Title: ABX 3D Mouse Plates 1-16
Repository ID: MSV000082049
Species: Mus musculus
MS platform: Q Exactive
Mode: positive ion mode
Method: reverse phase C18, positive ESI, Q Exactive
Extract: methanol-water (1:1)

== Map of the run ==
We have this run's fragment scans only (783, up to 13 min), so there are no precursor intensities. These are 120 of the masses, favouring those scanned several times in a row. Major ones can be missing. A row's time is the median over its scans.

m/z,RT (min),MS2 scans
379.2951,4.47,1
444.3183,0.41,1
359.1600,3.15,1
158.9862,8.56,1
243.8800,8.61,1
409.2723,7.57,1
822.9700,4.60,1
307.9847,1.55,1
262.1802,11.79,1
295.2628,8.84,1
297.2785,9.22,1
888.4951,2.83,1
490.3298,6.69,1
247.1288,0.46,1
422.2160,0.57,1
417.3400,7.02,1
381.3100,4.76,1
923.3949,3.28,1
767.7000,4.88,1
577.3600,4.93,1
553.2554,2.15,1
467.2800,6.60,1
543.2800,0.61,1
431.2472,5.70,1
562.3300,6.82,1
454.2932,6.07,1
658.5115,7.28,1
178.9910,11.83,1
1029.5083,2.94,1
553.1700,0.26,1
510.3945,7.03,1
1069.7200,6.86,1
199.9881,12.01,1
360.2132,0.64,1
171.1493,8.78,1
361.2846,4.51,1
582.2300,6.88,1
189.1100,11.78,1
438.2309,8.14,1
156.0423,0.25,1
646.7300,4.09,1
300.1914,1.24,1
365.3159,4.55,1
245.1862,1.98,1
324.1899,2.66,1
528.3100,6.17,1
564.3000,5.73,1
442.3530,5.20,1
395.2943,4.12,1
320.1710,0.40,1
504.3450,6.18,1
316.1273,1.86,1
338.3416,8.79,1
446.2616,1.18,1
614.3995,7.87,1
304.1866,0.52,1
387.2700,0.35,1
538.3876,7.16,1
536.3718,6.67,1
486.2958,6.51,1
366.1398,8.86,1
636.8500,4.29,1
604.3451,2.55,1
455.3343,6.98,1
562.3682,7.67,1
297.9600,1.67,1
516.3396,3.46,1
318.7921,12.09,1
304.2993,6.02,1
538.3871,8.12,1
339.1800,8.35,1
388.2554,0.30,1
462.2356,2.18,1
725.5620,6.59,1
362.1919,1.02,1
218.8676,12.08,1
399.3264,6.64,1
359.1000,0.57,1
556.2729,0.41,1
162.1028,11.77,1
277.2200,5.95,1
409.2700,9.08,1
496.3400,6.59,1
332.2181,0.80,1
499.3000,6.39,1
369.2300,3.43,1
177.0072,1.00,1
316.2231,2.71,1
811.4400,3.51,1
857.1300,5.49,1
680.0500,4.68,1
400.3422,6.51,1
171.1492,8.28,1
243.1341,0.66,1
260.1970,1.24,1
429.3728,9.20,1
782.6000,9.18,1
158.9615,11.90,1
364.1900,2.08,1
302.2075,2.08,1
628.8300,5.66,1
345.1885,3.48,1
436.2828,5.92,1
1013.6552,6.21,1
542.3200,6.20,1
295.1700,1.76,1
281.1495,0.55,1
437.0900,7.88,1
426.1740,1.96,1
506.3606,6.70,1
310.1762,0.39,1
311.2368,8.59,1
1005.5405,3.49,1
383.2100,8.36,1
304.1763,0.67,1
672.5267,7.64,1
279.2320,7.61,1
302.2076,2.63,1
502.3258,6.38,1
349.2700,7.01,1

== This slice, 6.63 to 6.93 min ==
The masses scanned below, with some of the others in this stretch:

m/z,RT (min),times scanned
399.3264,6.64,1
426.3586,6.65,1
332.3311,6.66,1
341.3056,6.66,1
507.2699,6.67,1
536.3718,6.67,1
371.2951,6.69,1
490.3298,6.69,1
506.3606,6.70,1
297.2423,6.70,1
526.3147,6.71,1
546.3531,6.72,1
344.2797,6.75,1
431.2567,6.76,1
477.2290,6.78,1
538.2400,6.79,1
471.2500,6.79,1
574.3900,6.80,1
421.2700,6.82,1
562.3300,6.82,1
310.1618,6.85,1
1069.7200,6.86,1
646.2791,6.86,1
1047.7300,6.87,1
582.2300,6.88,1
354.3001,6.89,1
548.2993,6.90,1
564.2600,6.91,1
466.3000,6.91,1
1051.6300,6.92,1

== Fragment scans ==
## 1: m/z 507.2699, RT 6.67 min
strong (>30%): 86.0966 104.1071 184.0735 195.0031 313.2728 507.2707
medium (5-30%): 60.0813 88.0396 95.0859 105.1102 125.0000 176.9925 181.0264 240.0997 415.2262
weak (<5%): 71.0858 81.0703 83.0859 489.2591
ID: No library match. No formula scored well. Small ions: 104.1071 C5H14NO+, 95.0859 C7H11+, 88.0396 C3H6NO2+, 86.0966 C5H12N+, 60.0813 C3H10N+. Often a marker: 104.1071 (choline); isomers are possible.

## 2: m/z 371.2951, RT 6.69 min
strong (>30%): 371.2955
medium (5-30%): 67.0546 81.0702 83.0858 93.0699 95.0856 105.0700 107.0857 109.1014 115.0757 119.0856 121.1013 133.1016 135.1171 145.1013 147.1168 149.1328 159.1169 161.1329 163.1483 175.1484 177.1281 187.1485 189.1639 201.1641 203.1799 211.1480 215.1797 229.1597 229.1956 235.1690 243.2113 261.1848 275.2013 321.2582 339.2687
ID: [M+H-2H2O]+ of C25H42O4; probably Methyl Deoxycholate, COC(=O)CCC(C)C1CCC2C3CCC4CC(O)CCC4(C)C3CC(O)C12C or a near isomer. Estimated probability 0.84.
Assigned peaks: 67.0546 C5H7+ | 81.0702 C6H9+ | 83.0858 C6H11+ | 93.0699 C7H9+ | 95.0856 C7H11+ | 105.0700 C8H9+ | 107.0857 C8H11+ | 109.1014 C8H13+ | 115.0757 C6H11O2+ | 119.0856 C9H11+ | 121.1013 C9H13+ | 133.1016 C10H13+ | 135.1171 C10H15+ | 145.1013 C11H13+ | 147.1168 C11H15+ | 149.1328 C11H17+ | 159.1169 C12H15+ | 161.1329 C12H17+ | 163.1483 C12H19+ | 175.1484 C13H19+ | 177.1281 C12H17O+ | 187.1485 C14H19+ | 189.1639 C14H21+ | 201.1641 C15H21+ | 203.1799 C15H23+ | 211.1480 C16H19+ | 215.1797 C16H23+ | 229.1597 C16H21O+ | 229.1956 C17H25+ | 235.1690 C15H23O2+ | 243.2113 C18H27+ | 261.1848 C17H25O2+ | 275.2013 C18H27O2+ (C7H12 lost) | 321.2582 C24H33+ | 339.2687 C24H35O+ (CH4O lost) | 371.2955 C25H39O2+ precursor
Ranked candidates: Methyl Deoxycholate, COC(=O)CCC(C)C1CCC2C3CCC4CC(O)CCC4(C)C3CC(O)C12C as [M+H-2H2O]+: 0.48 | COC(=O)CCC(C)C1CCC2C3C(O)CC4CC(O)CCC4(C)C3CCC12C as [M+H-2H2O]+: 0.06 | COC(=O)CCC(C)C1CCC2C3CCC4C=CCCC4(C)C3CC(O)C12C as [M+H-H2O]+: 0.05 | COC(=O)CCC(C)C1CCC2C3CCC4CC(O)CCC4(C)C3C(O)CC12C as [M+H-2H2O]+: 0.05 | CC(CCC(=O)O)C1(C)CCC2C3C(O)CC4CC(O)CCC4(C)C3CCC21C as [M+H-2H2O]+: 0.03 | other: 0.33

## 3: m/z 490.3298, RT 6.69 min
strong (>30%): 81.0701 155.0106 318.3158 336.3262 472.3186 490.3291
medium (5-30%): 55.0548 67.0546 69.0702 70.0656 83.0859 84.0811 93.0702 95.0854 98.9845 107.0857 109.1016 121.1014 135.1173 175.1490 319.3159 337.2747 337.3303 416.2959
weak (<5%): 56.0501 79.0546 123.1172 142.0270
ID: Probably LPE O-20:3, C25H48NO6P, as [M+H]+. Estimated probability 0.88.
Assigned peaks: 55.0548 C4H7+ | 56.0501 C3H6N+ | 67.0546 C5H7+ | 69.0702 C5H9+ | 70.0656 C4H8N+ | 79.0546 C6H7+ | 81.0701 C6H9+ | 83.0859 C6H11+ | 84.0811 C5H10N+ | 93.0702 C7H9+ | 95.0854 C7H11+ | 98.9845 H4O4P+ | 107.0857 C8H11+ | 109.1016 C8H13+ | 121.1014 C9H13+ | 123.1172 C9H15+ | 135.1173 C10H15+ | 142.0270 C2H9NO4P+ | 155.0106 C3H8O5P+ | 175.1490 C13H19+ | 318.3158 C22H40N+ | 336.3262 C22H42NO+ | 337.2747 C21H37O3+ | 472.3186 C25H47NO5P+ (H2O lost) | 490.3291 C25H49NO6P+ precursor

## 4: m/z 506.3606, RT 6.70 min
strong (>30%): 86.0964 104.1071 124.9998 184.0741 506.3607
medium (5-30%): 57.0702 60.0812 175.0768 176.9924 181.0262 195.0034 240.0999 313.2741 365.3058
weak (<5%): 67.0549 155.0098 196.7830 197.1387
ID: C26H53NO6P+; most likely C26H52NO6P as [M+H]+. No structure assigned. Estimated probability 0.90.
Assigned peaks: 57.0702 C4H9+ | 60.0812 C3H10N+ | 67.0549 C5H7+ | 86.0964 C5H12N+ | 104.1071 C5H14NO+ | 124.9998 C2H6O4P+ | 155.0098 C3H8O5P+ | 181.0262 C5H10O5P+ | 184.0741 C5H15NO4P+ | 240.0999 C8H19NO5P+ | 313.2741 C19H37O3+ | 365.3058 C23H41O3+ | 506.3607 C26H53NO6P+ precursor

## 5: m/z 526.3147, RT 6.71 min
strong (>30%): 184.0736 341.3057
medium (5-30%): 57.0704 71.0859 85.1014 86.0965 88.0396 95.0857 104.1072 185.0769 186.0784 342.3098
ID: Tentatively the lipid LPS 18:0 (C24H48NO9P, [M+H]+). Estimated probability 0.69.
Assigned peaks: 57.0704 C4H9+ | 71.0859 C5H11+ | 85.1014 C6H13+ | 86.0965 C5H12N+ | 88.0396 C3H6NO2+ | 95.0857 C7H11+ | 104.1072 C5H14NO+ | 184.0736 C5H15NO4P+ | 341.3057 C21H41O3+

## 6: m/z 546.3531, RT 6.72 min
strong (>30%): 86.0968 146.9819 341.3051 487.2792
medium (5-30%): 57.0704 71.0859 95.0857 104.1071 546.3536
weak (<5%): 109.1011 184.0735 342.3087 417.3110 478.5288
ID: C26H54NNaO7P+; most likely C26H54NO7P as [M+Na]+. No structure assigned. Estimated probability 0.98. Likely class: Glycerophospholipids.
Assigned peaks: 57.0704 C4H9+ | 71.0859 C5H11+ | 86.0968 C5H12N+ | 95.0857 C7H11+ | 104.1071 C5H14NO+ | 109.1011 C8H13+ | 146.9819 C2H5NaO4P+ | 341.3051 C21H41O3+ | 417.3110 C21H47NaO4P+ | 487.2792 C23H45NaO7P+ (C3H9N lost) | 546.3536 C26H54NNaO7P+ precursor

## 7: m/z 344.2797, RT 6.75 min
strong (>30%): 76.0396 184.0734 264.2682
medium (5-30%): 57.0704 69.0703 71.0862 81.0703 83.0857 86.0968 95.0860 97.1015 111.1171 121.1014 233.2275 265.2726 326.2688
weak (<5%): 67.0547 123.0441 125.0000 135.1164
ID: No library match. No formula scored well. Losses from the precursor: H2O to 326.2688. Small ions: 121.1014 C9H13+, 111.1171 C8H15+, 97.1015 C7H13+, 95.0860 C7H11+, 86.0968 C5H12N+, 83.0857 C6H11+, 81.0703 C6H9+, 76.0396 C2H6NO2+, 71.0862 C5H11+, 69.0703 C5H9+, 57.0704 C4H9+.

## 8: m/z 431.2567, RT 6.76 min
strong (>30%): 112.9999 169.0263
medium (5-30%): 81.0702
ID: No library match. Tentative formulas, best first: C22H40O6P+ 0.57. Top candidate: [M+H]+ of C22H39O6P. Assuming C22H40O6P+: assigned product ions: 169.0263 C4H10O5P+, 112.9999 CH6O4P+, 81.0702 C6H9+.

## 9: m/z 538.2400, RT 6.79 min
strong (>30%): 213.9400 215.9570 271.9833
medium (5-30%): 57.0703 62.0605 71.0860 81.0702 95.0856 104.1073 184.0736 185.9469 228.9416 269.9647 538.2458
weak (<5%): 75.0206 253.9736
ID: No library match. No formula scored well. Small ions: 104.1073 C5H14NO+, 95.0856 C7H11+, 81.0702 C6H9+, 71.0860 C5H11+, 62.0605 C2H8NO+, 57.0703 C4H9+.

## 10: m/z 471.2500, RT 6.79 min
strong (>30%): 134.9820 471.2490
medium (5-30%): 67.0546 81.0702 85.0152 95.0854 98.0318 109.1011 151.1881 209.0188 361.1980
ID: [M+Na]+ of C22H41O7P; a weak lead is CCCCCC=CCC=CCCCCCCCC(=O)OCC(O)COP(=O)(O)OC or something close to it. Estimated probability 0.51.
Assigned peaks: 67.0546 C5H7+ | 81.0702 C6H9+ | 95.0854 C7H11+ | 109.1011 C8H13+ | 134.9820 CH5NaO4P+ | 209.0188 C4H11NaO6P+ | 471.2490 C22H41NaO7P+ precursor

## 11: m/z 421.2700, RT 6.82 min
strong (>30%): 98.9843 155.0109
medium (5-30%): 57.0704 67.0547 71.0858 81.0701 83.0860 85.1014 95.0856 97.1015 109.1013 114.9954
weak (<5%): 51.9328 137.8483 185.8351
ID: Best ion formula, uncertain: C21H42O6P+. Estimated probability 0.74.
Assigned peaks: 57.0704 C4H9+ | 67.0547 C5H7+ | 71.0858 C5H11+ | 81.0701 C6H9+ | 83.0860 C6H11+ | 85.1014 C6H13+ | 95.0856 C7H11+ | 97.1015 C7H13+ | 98.9843 H4O4P+ | 109.1013 C8H13+ | 155.0109 C3H8O5P+
Ranked candidates for C21H41O6P [M+H]+: CPA(18:0/0:0), CCCCCCCCCCCCCCCCCC(=O)OCC1COP(=O)(O)O1: 0.41 | other: 0.59

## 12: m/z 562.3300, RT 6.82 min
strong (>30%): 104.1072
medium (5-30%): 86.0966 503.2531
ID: Tentatively the lipid LPC 18:0 (C26H54NO7P, [M+K]+). Estimated probability 0.56.
Assigned peaks: 86.0966 C5H12N+ | 104.1072 C5H14NO+ | 503.2531 C23H45KO7P+ (C3H9N lost)

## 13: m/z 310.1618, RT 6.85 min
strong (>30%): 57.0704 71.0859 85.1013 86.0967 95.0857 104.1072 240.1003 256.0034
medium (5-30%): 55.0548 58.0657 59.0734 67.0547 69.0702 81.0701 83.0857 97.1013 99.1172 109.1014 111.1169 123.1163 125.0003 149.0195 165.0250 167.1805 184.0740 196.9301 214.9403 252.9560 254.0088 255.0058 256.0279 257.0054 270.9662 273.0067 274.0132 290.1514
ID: Best ion formula, uncertain: C14H25NNaO5+. This ion alone may not settle the call. Estimated probability 0.51.
Assigned peaks: 55.0548 C4H7+ | 57.0704 C4H9+ | 58.0657 C3H8N+ | 67.0547 C5H7+ | 69.0702 C5H9+ | 71.0859 C5H11+ | 81.0701 C6H9+ | 83.0857 C6H11+ | 85.1013 C6H13+ | 86.0967 C5H12N+ | 95.0857 C7H11+ | 97.1013 C7H13+ | 99.1172 C7H15+ | 104.1072 C5H14NO+ | 109.1014 C8H13+ | 111.1169 C8H15+ | 123.1163 C9H15+ | 167.1805 C12H23+

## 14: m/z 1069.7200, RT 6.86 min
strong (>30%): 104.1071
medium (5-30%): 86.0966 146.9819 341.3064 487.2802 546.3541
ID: Appears at about the same time as scan 12, and together they fit one molecule, C26H54NO7P, as [M+K]+ there and [2M+Na]+ here. That would make the ion C52H108N2NaO14P2+.
Assigned peaks: 86.0966 C5H12N+ | 104.1071 C5H14NO+ | 146.9819 C2H5NaO4P+

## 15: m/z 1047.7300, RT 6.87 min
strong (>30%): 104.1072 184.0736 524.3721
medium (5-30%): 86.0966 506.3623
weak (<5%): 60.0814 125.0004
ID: Ion formula C52H109N2O14P2+; adduct and structure open. Estimated probability 0.99.
Assigned peaks: 60.0814 C3H10N+ | 86.0966 C5H12N+ | 104.1072 C5H14NO+ | 125.0004 C2H6O4P+ | 184.0736 C5H15NO4P+

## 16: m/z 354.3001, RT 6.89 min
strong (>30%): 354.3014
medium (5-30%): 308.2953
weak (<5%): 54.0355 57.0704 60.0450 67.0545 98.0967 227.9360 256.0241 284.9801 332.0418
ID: Ion formula C21H40NO3+; adduct and structure open. Estimated probability 0.98.
Assigned peaks: 57.0704 C4H9+ | 60.0450 C2H6NO+ | 67.0545 C5H7+ | 98.0967 C6H12N+ | 308.2953 C20H38NO+ (CH2O2 lost) | 354.3014 C21H40NO3+ precursor
Ranked candidates for C21H39NO3 [M+H]+: 2-amino-2-methyl-3-oxoicos-11-enoic acid, CCCCCCCCC=CCCCCCCCC(=O)C(C)(N)C(=O)O: 0.09 | CCC(CCCC(C)CCCC(C)C)CCN1C(=O)CCC1C(=O)O: 0.03 | other: 0.88

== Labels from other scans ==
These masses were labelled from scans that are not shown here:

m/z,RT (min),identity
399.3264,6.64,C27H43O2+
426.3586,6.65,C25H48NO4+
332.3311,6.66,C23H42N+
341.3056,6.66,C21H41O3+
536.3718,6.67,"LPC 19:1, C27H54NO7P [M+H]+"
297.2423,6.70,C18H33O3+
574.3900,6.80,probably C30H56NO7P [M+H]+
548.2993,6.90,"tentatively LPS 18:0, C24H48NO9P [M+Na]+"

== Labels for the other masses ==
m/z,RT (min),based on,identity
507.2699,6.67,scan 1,unlabelled
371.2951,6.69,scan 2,"likely Methyl Deoxycholate or an isomer, C25H42O4 [M+H-2H2O]+"
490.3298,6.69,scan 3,"likely LPE O-20:3, C25H48NO6P [M+H]+"
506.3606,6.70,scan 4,probably C26H52NO6P [M+H]+
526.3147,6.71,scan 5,"tentatively LPS 18:0, C24H48NO9P [M+H]+"
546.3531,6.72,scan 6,probably C26H54NO7P [M+Na]+
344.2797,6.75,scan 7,unlabelled
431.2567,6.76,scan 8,unlabelled
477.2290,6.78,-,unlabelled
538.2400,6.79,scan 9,unlabelled
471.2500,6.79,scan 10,"tentatively CCCCCC=CCC=CCCCCCCCC(=O)OCC(O)COP(=O)(O)OC or an isomer, C22H41O7P [M+Na]+"
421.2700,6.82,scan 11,tentatively C21H42O6P+
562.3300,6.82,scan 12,"tentatively LPC 18:0, C26H54NO7P [M+K]+"
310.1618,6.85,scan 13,tentatively C14H25NNaO5+
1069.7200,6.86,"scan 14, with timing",probably [2M+Na]+ of the molecule that gives 562.3300 (tentatively LPC 18:0)
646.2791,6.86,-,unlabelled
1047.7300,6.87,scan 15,C52H109N2O14P2+
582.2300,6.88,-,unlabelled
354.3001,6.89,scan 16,C21H40NO3+
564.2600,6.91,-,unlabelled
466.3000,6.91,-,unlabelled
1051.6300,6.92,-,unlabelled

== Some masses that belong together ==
- At 6.82 min, 2 masses probably come from one molecule, tentatively LPC 18:0 (C26H54NO7P): 562.3300 [M+K]+ and 1069.7200 [2M+Na]+.